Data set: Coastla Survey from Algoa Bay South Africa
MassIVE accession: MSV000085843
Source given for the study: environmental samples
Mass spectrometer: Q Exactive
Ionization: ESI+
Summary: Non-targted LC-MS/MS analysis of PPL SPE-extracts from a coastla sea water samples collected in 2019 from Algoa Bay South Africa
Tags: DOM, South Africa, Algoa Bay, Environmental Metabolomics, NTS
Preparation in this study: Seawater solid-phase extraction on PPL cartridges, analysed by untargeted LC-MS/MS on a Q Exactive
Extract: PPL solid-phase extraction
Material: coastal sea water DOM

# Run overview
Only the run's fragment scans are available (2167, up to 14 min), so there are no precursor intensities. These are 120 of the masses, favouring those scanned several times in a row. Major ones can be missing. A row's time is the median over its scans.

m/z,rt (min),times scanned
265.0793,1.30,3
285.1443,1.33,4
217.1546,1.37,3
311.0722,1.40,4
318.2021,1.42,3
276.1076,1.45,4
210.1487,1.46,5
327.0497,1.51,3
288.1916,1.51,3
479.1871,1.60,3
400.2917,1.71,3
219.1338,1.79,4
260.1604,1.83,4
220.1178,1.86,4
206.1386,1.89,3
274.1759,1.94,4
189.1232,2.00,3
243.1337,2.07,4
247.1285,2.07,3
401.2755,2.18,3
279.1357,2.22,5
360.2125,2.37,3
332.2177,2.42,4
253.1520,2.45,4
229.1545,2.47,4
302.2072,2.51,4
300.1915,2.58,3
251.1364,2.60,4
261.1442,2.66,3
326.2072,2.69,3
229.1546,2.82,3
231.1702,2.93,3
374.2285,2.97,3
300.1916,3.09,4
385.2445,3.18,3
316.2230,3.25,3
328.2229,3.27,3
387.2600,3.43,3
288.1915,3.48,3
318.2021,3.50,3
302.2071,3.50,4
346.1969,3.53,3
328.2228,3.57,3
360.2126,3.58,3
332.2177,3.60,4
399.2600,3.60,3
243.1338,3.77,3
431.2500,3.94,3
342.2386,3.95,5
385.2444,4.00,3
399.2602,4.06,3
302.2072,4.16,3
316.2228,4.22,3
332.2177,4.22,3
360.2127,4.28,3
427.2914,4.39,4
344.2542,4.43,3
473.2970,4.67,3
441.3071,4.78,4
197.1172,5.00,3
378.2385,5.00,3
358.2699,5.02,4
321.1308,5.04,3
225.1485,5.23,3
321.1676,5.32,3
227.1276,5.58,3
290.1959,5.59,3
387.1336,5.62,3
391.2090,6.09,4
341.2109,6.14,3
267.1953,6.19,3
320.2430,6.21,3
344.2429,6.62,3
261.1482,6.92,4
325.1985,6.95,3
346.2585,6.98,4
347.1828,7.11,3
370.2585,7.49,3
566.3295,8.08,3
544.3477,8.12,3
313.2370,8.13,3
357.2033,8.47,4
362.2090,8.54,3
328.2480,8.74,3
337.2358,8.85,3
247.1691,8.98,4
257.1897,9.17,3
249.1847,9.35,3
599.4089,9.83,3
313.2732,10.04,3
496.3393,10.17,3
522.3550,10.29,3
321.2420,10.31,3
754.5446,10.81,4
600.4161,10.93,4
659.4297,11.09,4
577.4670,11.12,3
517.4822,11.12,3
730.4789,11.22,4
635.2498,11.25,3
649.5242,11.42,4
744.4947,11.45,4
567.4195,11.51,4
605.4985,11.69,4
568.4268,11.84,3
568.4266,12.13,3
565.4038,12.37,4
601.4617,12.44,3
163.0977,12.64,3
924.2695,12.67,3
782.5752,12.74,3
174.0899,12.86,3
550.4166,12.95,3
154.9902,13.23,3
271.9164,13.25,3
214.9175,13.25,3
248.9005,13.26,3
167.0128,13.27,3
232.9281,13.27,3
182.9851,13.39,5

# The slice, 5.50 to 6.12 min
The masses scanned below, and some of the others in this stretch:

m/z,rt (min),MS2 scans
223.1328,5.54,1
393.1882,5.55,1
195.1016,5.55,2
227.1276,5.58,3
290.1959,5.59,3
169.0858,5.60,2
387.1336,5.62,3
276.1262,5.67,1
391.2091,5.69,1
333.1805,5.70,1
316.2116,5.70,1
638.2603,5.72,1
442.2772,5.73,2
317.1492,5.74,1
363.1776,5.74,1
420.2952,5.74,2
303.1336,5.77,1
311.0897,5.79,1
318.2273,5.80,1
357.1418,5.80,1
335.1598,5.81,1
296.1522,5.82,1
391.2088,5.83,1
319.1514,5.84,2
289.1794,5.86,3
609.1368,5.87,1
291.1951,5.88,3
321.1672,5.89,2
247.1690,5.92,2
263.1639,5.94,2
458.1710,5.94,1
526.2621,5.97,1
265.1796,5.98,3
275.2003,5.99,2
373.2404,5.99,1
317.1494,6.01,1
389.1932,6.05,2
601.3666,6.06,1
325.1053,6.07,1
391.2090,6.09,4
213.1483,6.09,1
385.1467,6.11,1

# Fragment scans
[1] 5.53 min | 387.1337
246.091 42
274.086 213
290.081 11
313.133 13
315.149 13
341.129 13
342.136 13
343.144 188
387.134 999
Ion formula C23H19N2O4+; adduct and structure open.
Fragment ions: m/z 387.134 precursor; m/z 343.144 C22H19N2O2+ (loss of CO2); m/z 341.129 C22H17N2O2+ (loss of CH2O2); m/z 315.149 C21H19N2O+ (loss of C2O3); m/z 313.133 C21H17N2O+ (loss of C2H2O3); m/z 290.081 C18H12NO3+ (loss of C5H7NO); m/z 274.086 C18H12NO2+; m/z 246.091 C17H12NO+

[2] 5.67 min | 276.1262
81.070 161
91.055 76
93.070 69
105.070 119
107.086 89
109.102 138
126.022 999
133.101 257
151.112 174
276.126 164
A weak lead: FA 10:1;O amide of taurine, C12H23NO5S, [M+H-H2O]+.
Fragment ions: m/z 276.126 precursor; m/z 151.112 C10H15O+; m/z 133.101 C10H13+; m/z 126.022 C2H8NO3S+; m/z 109.102 C8H13+; m/z 107.086 C8H11+; m/z 105.070 C8H9+; m/z 93.070 C7H9+; m/z 91.055 C7H7+; m/z 81.070 C6H9+

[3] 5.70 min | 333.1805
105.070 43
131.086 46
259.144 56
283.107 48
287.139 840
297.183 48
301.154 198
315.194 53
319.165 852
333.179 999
Ion C18H25N2O4+, likely [M+H]+ of C18H24N2O4; structure open.
Fragment ions: m/z 333.179 precursor; m/z 319.165 C17H23N2O4+ (loss of CH2); m/z 287.139 C16H19N2O3+ (loss of C2H6O); m/z 259.144 C15H19N2O2+ (loss of C3H6O2); m/z 131.086 C10H11+; m/z 105.070 C8H9+

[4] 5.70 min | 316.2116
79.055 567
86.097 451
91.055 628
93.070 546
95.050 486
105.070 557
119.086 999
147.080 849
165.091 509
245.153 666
Ion formula C16H30NO5+; adduct and structure open.
Fragment ions: m/z 245.153 C16H21O2+; m/z 165.091 C10H13O2+; m/z 147.080 C10H11O+; m/z 119.086 C9H11+; m/z 105.070 C8H9+; m/z 95.050 C6H7O+; m/z 93.070 C7H9+; m/z 91.055 C7H7+; m/z 79.055 C6H7+

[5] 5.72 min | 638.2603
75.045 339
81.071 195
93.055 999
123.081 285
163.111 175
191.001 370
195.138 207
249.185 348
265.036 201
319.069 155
By mass alone: 163.111 C11H15O+, 123.081 C8H11O+, 93.055 C3H9O3+, 75.045 C3H7O2+.

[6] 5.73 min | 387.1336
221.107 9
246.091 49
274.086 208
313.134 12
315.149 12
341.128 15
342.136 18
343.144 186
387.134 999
Ion formula C23H19N2O4+; adduct and structure open.
Fragment ions: m/z 387.134 precursor; m/z 343.144 C22H19N2O2+ (loss of CO2); m/z 341.128 C22H17N2O2+ (loss of CH2O2); m/z 315.149 C21H19N2O+ (loss of C2O3); m/z 313.134 C21H17N2O+ (loss of C2H2O3); m/z 274.086 C18H12NO2+; m/z 246.091 C17H12NO+; m/z 221.107 C15H13N2+

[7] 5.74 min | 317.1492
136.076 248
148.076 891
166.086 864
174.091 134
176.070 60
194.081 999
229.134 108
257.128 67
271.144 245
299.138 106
Ion C17H21N2O4+, likely [M+H]+ of C17H20N2O4; structure open.
Fragment ions: m/z 271.144 C16H19N2O2+ (loss of CH2O2); m/z 257.128 C15H17N2O2+ (loss of C2H4O2); m/z 229.134 C14H17N2O+ (loss of C3H4O3); m/z 194.081 C10H12NO3+; m/z 176.070 C10H10NO2+; m/z 174.091 C11H12NO+; m/z 166.086 C9H12NO2+; m/z 148.076 C9H10NO+; m/z 136.076 C8H10NO+
Structure candidates for C17H20N2O4 [M+H]+, most likely first: 13% Cc1c(C=O)[nH]c(Cc2[nH]c(C=O)c(C)c2CCC(=O)O)c1C (in silico); 3% Cc1c(C=O)[nH]c(Cc2[nH]c(C=O)c(CCC(=O)O)c2C)c1C (in silico); 84% something else

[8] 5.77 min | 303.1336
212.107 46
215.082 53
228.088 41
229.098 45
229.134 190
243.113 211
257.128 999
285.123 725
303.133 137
Ion formula C16H19N2O4+; adduct and structure open.
Fragment ions: m/z 303.133 precursor; m/z 285.123 C16H17N2O3+ (loss of H2O); m/z 257.128 C15H17N2O2+ (loss of CH2O2); m/z 243.113 C14H15N2O2+ (loss of C2H4O2); m/z 229.134 C14H17N2O+ (loss of C2H2O3); m/z 215.082 C12H11N2O2+ (loss of C4H8O2); m/z 212.107 C14H14NO+ (loss of C2H5NO3)

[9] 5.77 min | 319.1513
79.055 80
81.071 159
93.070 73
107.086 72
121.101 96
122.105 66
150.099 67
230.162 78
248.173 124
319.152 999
Best ion formula, uncertain: C16H24NaO5+.
Fragment ions: m/z 319.152 precursor; m/z 107.086 C8H11+; m/z 93.070 C7H9+; m/z 81.071 C6H9+; m/z 79.055 C6H7+

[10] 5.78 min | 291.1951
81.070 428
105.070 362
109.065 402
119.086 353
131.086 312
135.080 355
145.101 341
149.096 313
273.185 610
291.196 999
Ion formula C18H27O3+; adduct and structure open.
Fragment ions: m/z 291.196 precursor; m/z 273.185 C18H25O2+ (loss of H2O); m/z 149.096 C10H13O+; m/z 145.101 C11H13+; m/z 135.080 C9H11O+; m/z 131.086 C10H11+; m/z 119.086 C9H11+; m/z 109.065 C7H9O+; m/z 105.070 C8H9+; m/z 81.070 C6H9+

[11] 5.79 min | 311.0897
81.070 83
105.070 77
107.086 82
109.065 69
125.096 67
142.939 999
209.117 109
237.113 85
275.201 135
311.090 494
By mass alone: 125.096 C8H13O+, 109.065 C7H9O+, 107.086 C8H11+, 105.070 C8H9+, 81.070 C6H9+.

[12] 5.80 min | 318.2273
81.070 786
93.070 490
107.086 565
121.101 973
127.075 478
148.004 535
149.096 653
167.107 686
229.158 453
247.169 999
Ion C16H32NO5+, likely [M+NH4]+ of C16H28O5; structure open.
Fragment ions: m/z 247.169 C16H23O2+; m/z 229.158 C16H21O+; m/z 167.107 C10H15O2+; m/z 149.096 C10H13O+; m/z 127.075 C7H11O2+; m/z 107.086 C8H11+; m/z 93.070 C7H9+; m/z 81.070 C6H9+

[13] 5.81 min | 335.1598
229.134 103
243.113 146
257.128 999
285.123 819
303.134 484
Ion C17H23N2O5+, likely [M+H]+ of C17H22N2O5; structure open.
Fragment ions: m/z 303.134 C16H19N2O4+ (loss of CH4O); m/z 285.123 C16H17N2O3+; m/z 257.128 C15H17N2O2+ (loss of C2H6O3); m/z 243.113 C14H15N2O2+ (loss of C3H8O3); m/z 229.134 C14H17N2O+

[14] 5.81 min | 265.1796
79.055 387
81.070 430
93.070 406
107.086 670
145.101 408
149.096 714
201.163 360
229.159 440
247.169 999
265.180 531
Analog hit: 8-[3-oxo-2-[(E)-pent-2-enyl]cyclopenten-1-yl]octanoic acid | CCC=CCC1=C(CCCCCCCC(=O)O)CCC1=O | [M+H]+ | delta -28.0313 | -C2H4. Formula C16H24O3, [M+H]+. The formula is firmer than the structure.
Fragment ions: m/z 265.180 precursor; m/z 247.169 C16H23O2+ (loss of H2O); m/z 229.159 C16H21O+ (loss of 2 H2O); m/z 149.096 C10H13O+; m/z 145.101 C11H13+; m/z 107.086 C8H11+; m/z 93.070 C7H9+; m/z 81.070 C6H9+; m/z 79.055 C6H7+

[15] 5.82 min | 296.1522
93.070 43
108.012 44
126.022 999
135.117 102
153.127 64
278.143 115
Ion C12H26NO5S+, likely [M+H]+ of C12H25NO5S; structure open. Class: Fatty Acyls.
Fragment ions: m/z 278.143 C12H24NO4S+ (loss of H2O); m/z 153.127 C10H17O+; m/z 135.117 C10H15+; m/z 126.022 C2H8NO3S+; m/z 108.012 C2H6NO2S+; m/z 93.070 C7H9+

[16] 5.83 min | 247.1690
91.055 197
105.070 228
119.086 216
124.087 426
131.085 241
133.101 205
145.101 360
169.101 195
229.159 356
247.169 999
Appears at about the same time as scan 14, and the two masses fit one molecule, C16H24O3, as [M+H]+ there and [M+H-H2O]+ here. That would make the ion C16H23O2+.
Fragment ions: m/z 247.169 precursor; m/z 229.159 C16H21O+ (loss of H2O); m/z 169.101 C13H13+; m/z 145.101 C11H13+; m/z 133.101 C10H13+; m/z 131.085 C10H11+; m/z 119.086 C9H11+; m/z 105.070 C8H9+; m/z 91.055 C7H7+

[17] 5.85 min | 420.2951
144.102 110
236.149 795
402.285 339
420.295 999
Formula C21H41NO7 ([M+H]+), rings plus double bonds: 2. No structure assigned.
Fragment ions: m/z 420.295 precursor; m/z 402.285 C21H40NO6+ (loss of H2O); m/z 236.149 C10H22NO5+; m/z 144.102 C7H14NO2+

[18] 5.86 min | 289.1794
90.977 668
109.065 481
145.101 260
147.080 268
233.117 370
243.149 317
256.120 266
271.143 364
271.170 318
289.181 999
Ion formula C18H25O3+; adduct and structure open.
Fragment ions: m/z 289.181 precursor; m/z 271.170 C18H23O2+ (loss of H2O); m/z 233.117 C14H17O3+ (loss of C4H8); m/z 147.080 C10H11O+; m/z 145.101 C11H13+; m/z 109.065 C7H9O+
Structure candidates, most likely first: 8% CCC=CCC1=C(C=CC(O)CCCCC(=O)O)CCC1=O as [M+H-H2O]+; 6% CCC1OC(=O)CCCCC=CCC#CC2C1CC1OC12 as [M+H]+; 6% CCC(O)C=CC1C(=O)C=CC1CC=CCCCCC(=O)O as [M+H-H2O]+; 5% CCC=CCC1=C(C=C=CCCCCC(=O)O)CCC1=O as [M+H]+; 4% CC12CCC3C(CCC4=CC(=O)CC43C)C1CCC(=O)O2 as [M+H]+; 71% something else

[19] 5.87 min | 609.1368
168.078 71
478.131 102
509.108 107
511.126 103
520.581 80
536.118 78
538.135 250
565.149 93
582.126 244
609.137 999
Losses from the precursor: HCN to 582.126, CO2 to 565.149.

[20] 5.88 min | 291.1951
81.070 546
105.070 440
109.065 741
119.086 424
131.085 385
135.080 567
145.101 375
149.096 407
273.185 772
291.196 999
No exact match. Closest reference: 8-[3-oxo-2-[(E)-pent-2-enyl]cyclopenten-1-yl]octanoic acid, CCC=CCC1=C(CCCCCCCC(=O)O)CCC1=O ([M+H]+ 293.2111), shifted by -2.0157 (-H2). Ion C18H27O3+, neutral C18H26O3. Likely change: two fewer hydrogens (one more ring or double bond). The formula is firmer than the structure.
Fragment ions: m/z 291.196 precursor; m/z 273.185 C18H25O2+ (loss of H2O); m/z 149.096 C10H13O+; m/z 145.101 C11H13+; m/z 135.080 C9H11O+; m/z 131.085 C10H11+; m/z 119.086 C9H11+; m/z 109.065 C7H9O+; m/z 105.070 C8H9+; m/z 81.070 C6H9+

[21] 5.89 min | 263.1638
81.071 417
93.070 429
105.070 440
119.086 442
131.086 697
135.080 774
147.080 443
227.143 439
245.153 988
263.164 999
Ion formula C16H23O3+; adduct and structure open.
Fragment ions: m/z 263.164 precursor; m/z 245.153 C16H21O2+ (loss of H2O); m/z 227.143 C16H19O+ (loss of 2 H2O); m/z 147.080 C10H11O+; m/z 135.080 C9H11O+; m/z 131.086 C10H11+; m/z 119.086 C9H11+; m/z 105.070 C8H9+; m/z 93.070 C7H9+; m/z 81.071 C6H9+

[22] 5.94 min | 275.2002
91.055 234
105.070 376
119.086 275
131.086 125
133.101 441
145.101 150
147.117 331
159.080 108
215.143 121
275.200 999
Ion formula C18H27O2+; adduct and structure open. Class: Fatty Acyls.
Fragment ions: m/z 275.200 precursor; m/z 215.143 C15H19O+ (loss of C3H8O); m/z 159.080 C11H11O+; m/z 147.117 C11H15+; m/z 145.101 C11H13+; m/z 133.101 C10H13+; m/z 131.086 C10H11+; m/z 119.086 C9H11+; m/z 105.070 C8H9+; m/z 91.055 C7H7+

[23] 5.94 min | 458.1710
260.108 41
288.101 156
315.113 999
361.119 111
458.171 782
Ion C26H24N3O5+, likely [M+H]+ of C26H23N3O5; structure open.
Fragment ions: m/z 458.171 precursor; m/z 361.119 C21H17N2O4+ (loss of C5H7NO); m/z 315.113 C20H15N2O2+; m/z 260.108 C18H14NO+
Structure candidates for C26H23N3O5 [M+H]+, most likely first: 11% C=CCNC(=O)COC(=O)c1c2c(nc3ccccc13)C(=Cc1cccc([N+](=O)[O-])c1)CCC2; 6% O=C(COC(=O)c1c2c(nc3ccccc13)C(=Cc1cccc([N+](=O)[O-])c1)CCC2)NC1CC1; 5% O=C(COC(=O)c1c2c(nc3ccccc13)C(=Cc1ccc([N+](=O)[O-])cc1)CCC2)NC1CC1; 4% C=CCNC(=O)COC(=O)c1c2c(nc3ccccc13)C(=Cc1ccc([N+](=O)[O-])cc1)CCC2; 74% something else

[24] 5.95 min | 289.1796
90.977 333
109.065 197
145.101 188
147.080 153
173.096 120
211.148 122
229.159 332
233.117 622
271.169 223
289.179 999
Ion formula C18H25O3+; adduct and structure open.
Fragment ions: m/z 289.179 precursor; m/z 271.169 C18H23O2+ (loss of H2O); m/z 233.117 C14H17O3+ (loss of C4H8); m/z 229.159 C16H21O+ (loss of C2H4O2); m/z 211.148 C16H19+ (loss of C2H6O3); m/z 173.096 C12H13O+; m/z 147.080 C10H11O+; m/z 145.101 C11H13+; m/z 109.065 C7H9O+

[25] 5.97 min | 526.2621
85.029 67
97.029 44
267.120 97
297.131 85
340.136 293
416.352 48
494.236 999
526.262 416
Ion C24H41NNaO10+, likely [M+Na]+ of C24H41NO10; structure open.
Fragment ions: m/z 526.262 precursor; m/z 494.236 C23H37NNaO9+ (loss of CH4O); m/z 340.136 C14H23NNaO7+; m/z 297.131 C13H22NaO6+; m/z 267.120 C12H20NaO5+; m/z 97.029 C5H5O2+; m/z 85.029 C4H5O2+
Structure candidates for C24H41NO10 [M+Na]+, most likely first: 23% Mycalamide A, C=C1CC(OC)(C(O)C(=O)NC2OCOC3C2OC(CC(O)CO)C(C)(C)C3OC)OC(C)C1C; 77% something else

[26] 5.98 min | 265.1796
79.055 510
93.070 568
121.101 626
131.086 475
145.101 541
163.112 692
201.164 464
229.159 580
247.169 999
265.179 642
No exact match. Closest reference: 8-[3-oxo-2-[(E)-pent-2-enyl]cyclopenten-1-yl]octanoic acid, CCC=CCC1=C(CCCCCCCC(=O)O)CCC1=O ([M+H]+ 293.2111), shifted by -28.0313 (-C2H4). So [M+H]+ of C16H24O3. Treat the relationship as a lead only.
Fragment ions: m/z 265.179 precursor; m/z 247.169 C16H23O2+ (loss of H2O); m/z 229.159 C16H21O+ (loss of 2 H2O); m/z 163.112 C11H15O+; m/z 145.101 C11H13+; m/z 131.086 C10H11+; m/z 93.070 C7H9+; m/z 79.055 C6H7+

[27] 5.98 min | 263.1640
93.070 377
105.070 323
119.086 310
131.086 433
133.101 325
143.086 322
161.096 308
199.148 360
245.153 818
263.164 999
Ion formula C16H23O3+; adduct and structure open.
Fragment ions: m/z 263.164 precursor; m/z 245.153 C16H21O2+ (loss of H2O); m/z 199.148 C15H19+ (loss of CH2O2 + H2O); m/z 161.096 C11H13O+; m/z 143.086 C11H11+; m/z 133.101 C10H13+; m/z 131.086 C10H11+; m/z 119.086 C9H11+; m/z 105.070 C8H9+; m/z 93.070 C7H9+

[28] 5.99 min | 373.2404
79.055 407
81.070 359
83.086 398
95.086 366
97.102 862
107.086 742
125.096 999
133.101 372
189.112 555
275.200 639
Ion C20H37O4S+; neutral C20H36O4S, RDBE 3; structure open.
Fragment ions: m/z 275.200 C18H27O2+; m/z 189.112 C9H17O4+; m/z 133.101 C10H13+; m/z 125.096 C8H13O+; m/z 107.086 C8H11+; m/z 97.102 C7H13+; m/z 95.086 C7H11+; m/z 83.086 C6H11+; m/z 81.070 C6H9+; m/z 79.055 C6H7+

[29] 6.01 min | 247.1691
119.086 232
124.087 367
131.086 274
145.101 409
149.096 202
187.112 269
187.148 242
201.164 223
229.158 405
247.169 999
Elutes with scan 14, and the two masses fit one molecule, C16H24O3, as [M+H]+ there and [M+H-H2O]+ here. The ion is then C16H23O2+.
Fragment ions: m/z 247.169 precursor; m/z 229.158 C16H21O+ (loss of H2O); m/z 201.164 C15H21+ (loss of CH2O2); m/z 187.148 C14H19+ (loss of C2H4O2); m/z 187.112 C13H15O+ (loss of C3H8O); m/z 149.096 C10H13O+ (loss of C6H10O); m/z 145.101 C11H13+; m/z 131.086 C10H11+; m/z 119.086 C9H11+

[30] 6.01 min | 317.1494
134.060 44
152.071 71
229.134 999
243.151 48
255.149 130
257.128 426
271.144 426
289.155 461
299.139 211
Ion C17H21N2O4+, likely [M+H]+ of C17H20N2O4; structure open. Class: Tetrapyrroles and derivatives.
Fragment ions: m/z 299.139 C17H19N2O3+ (loss of H2O); m/z 289.155 C16H21N2O3+ (loss of CO); m/z 271.144 C16H19N2O2+ (loss of CH2O2); m/z 257.128 C15H17N2O2+ (loss of C2H4O2); m/z 255.149 C16H19N2O+ (loss of CH2O3); m/z 229.134 C14H17N2O+ (loss of C3H4O3); m/z 152.071 C8H10NO2+; m/z 134.060 C8H8NO+
Structure candidates for C17H20N2O4 [M+H]+, most likely first: 11% CCC1=C(C)C(=O)NC1=Cc1[nH]c(C=O)c(CCC(=O)O)c1C (in silico); 5% CCC1=C(C)C(=Cc2[nH]c(C=O)c(CCC(=O)O)c2C)NC1=O (in silico); 84% something else

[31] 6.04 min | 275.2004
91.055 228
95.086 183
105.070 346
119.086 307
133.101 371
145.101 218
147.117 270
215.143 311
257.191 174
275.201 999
Ion formula C18H27O2+; adduct and structure open. Class: Fatty Acyls.
Fragment ions: m/z 275.201 precursor; m/z 257.191 C18H25O+ (loss of H2O); m/z 215.143 C15H19O+ (loss of C3H8O); m/z 147.117 C11H15+; m/z 145.101 C11H13+; m/z 133.101 C10H13+; m/z 119.086 C9H11+; m/z 105.070 C8H9+; m/z 95.086 C7H11+; m/z 91.055 C7H7+

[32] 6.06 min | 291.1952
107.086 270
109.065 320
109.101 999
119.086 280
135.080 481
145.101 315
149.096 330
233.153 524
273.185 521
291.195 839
Level 3: related to the [M+H]+ ion of 8-[3-oxo-2-[(E)-pent-2-enyl]cyclopenten-1-yl]octanoic acid, CCC=CCC1=C(CCCCCCCC(=O)O)CCC1=O, with -H2 (-2.0157 Da). That gives C18H26O3 ([M+H]+). The scaffold is a hypothesis.
Fragment ions: m/z 291.195 precursor; m/z 273.185 C18H25O2+ (loss of H2O); m/z 233.153 C15H21O2+ (loss of C3H6O); m/z 149.096 C10H13O+; m/z 145.101 C11H13+; m/z 135.080 C9H11O+; m/z 119.086 C9H11+; m/z 109.101 C8H13+; m/z 109.065 C7H9O+; m/z 107.086 C8H11+

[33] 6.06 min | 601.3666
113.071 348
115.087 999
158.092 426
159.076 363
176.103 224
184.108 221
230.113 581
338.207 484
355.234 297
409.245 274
By mass alone: 159.076 C6H11N2O3+, 158.092 C6H12N3O2+, 115.087 C5H11N2O+, 113.071 C5H9N2O+.

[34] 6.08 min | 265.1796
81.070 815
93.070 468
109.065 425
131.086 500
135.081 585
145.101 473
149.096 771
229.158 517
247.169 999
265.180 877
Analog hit: FA 18:2;O3 | [M+H-2H2O]+ | delta -28.0313 | -C2H4. That gives C16H25O3+. The link is tentative.
Fragment ions: m/z 265.180 precursor; m/z 247.169 C16H23O2+ (loss of H2O); m/z 229.158 C16H21O+ (loss of 2 H2O); m/z 149.096 C10H13O+; m/z 145.101 C11H13+; m/z 135.081 C9H11O+; m/z 131.086 C10H11+; m/z 109.065 C7H9O+; m/z 93.070 C7H9+; m/z 81.070 C6H9+

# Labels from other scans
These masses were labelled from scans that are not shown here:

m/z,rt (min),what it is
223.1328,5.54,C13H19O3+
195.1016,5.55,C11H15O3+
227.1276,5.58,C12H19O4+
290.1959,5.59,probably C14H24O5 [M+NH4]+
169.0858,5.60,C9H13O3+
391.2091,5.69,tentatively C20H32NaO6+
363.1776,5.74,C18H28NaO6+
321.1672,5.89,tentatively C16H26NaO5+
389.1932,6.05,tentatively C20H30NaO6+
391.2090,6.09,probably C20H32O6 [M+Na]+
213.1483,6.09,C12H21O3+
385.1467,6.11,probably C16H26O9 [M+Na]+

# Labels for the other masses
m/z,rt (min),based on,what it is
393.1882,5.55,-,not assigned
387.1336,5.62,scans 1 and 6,C23H19N2O4+
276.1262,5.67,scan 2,"tentatively FA 10:1;O amide of taurine, C12H23NO5S [M+H-H2O]+"
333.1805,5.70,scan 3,probably C18H24N2O4 [M+H]+
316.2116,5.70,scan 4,C16H30NO5+
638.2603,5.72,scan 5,not assigned
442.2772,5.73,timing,probably [M+Na]+ of the molecule that gives 420.2952 (C21H41NO7)
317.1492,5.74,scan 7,probably C17H20N2O4 [M+H]+
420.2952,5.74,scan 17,probably C21H41NO7 [M+H]+
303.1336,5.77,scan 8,C16H19N2O4+
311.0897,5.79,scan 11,not assigned
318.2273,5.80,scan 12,probably C16H28O5 [M+NH4]+
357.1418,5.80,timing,probably [M+Na]+ of the molecule that gives 335.1598 (C17H22N2O5)
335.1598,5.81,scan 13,probably C17H22N2O5 [M+H]+
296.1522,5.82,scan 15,probably C12H25NO5S [M+H]+
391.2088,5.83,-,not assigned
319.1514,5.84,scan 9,tentatively C16H24NaO5+
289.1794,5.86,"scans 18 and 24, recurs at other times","C18H25O3+ (perhaps background, or a peak's tail)"
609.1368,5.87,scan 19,not assigned
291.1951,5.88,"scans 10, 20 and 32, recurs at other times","probably C18H26O3 [M+H]+ (perhaps background, or a peak's tail)"
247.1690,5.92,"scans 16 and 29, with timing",probably [M+H-H2O]+ of the molecule that gives 265.1796 (C16H24O3)
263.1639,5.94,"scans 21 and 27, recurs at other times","C16H23O3+ (perhaps background, or a peak's tail)"
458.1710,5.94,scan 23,probably C26H23N3O5 [M+H]+
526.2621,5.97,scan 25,probably C24H41NO10 [M+Na]+
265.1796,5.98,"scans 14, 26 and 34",probably C16H24O3 [M+H]+
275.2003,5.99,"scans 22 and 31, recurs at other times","C18H27O2+ (perhaps background, or a peak's tail)"
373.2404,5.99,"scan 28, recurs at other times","C20H37O4S+ (perhaps background, or a peak's tail)"
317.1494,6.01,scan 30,probably C17H20N2O4 [M+H]+
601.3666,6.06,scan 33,not assigned
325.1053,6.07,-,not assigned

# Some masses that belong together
- At 5.74 min, 2 masses probably come from one molecule, C21H41NO7: 420.2952 [M+H]+ and 442.2772 [M+Na]+.
- At 5.81 min, 2 masses probably come from one molecule, C17H22N2O5: 335.1598 [M+H]+ and 357.1418 [M+Na]+.
- At 5.98 min, 2 masses probably come from one molecule, C16H24O3: 265.1796 [M+H]+ and 247.1690 [M+H-H2O]+.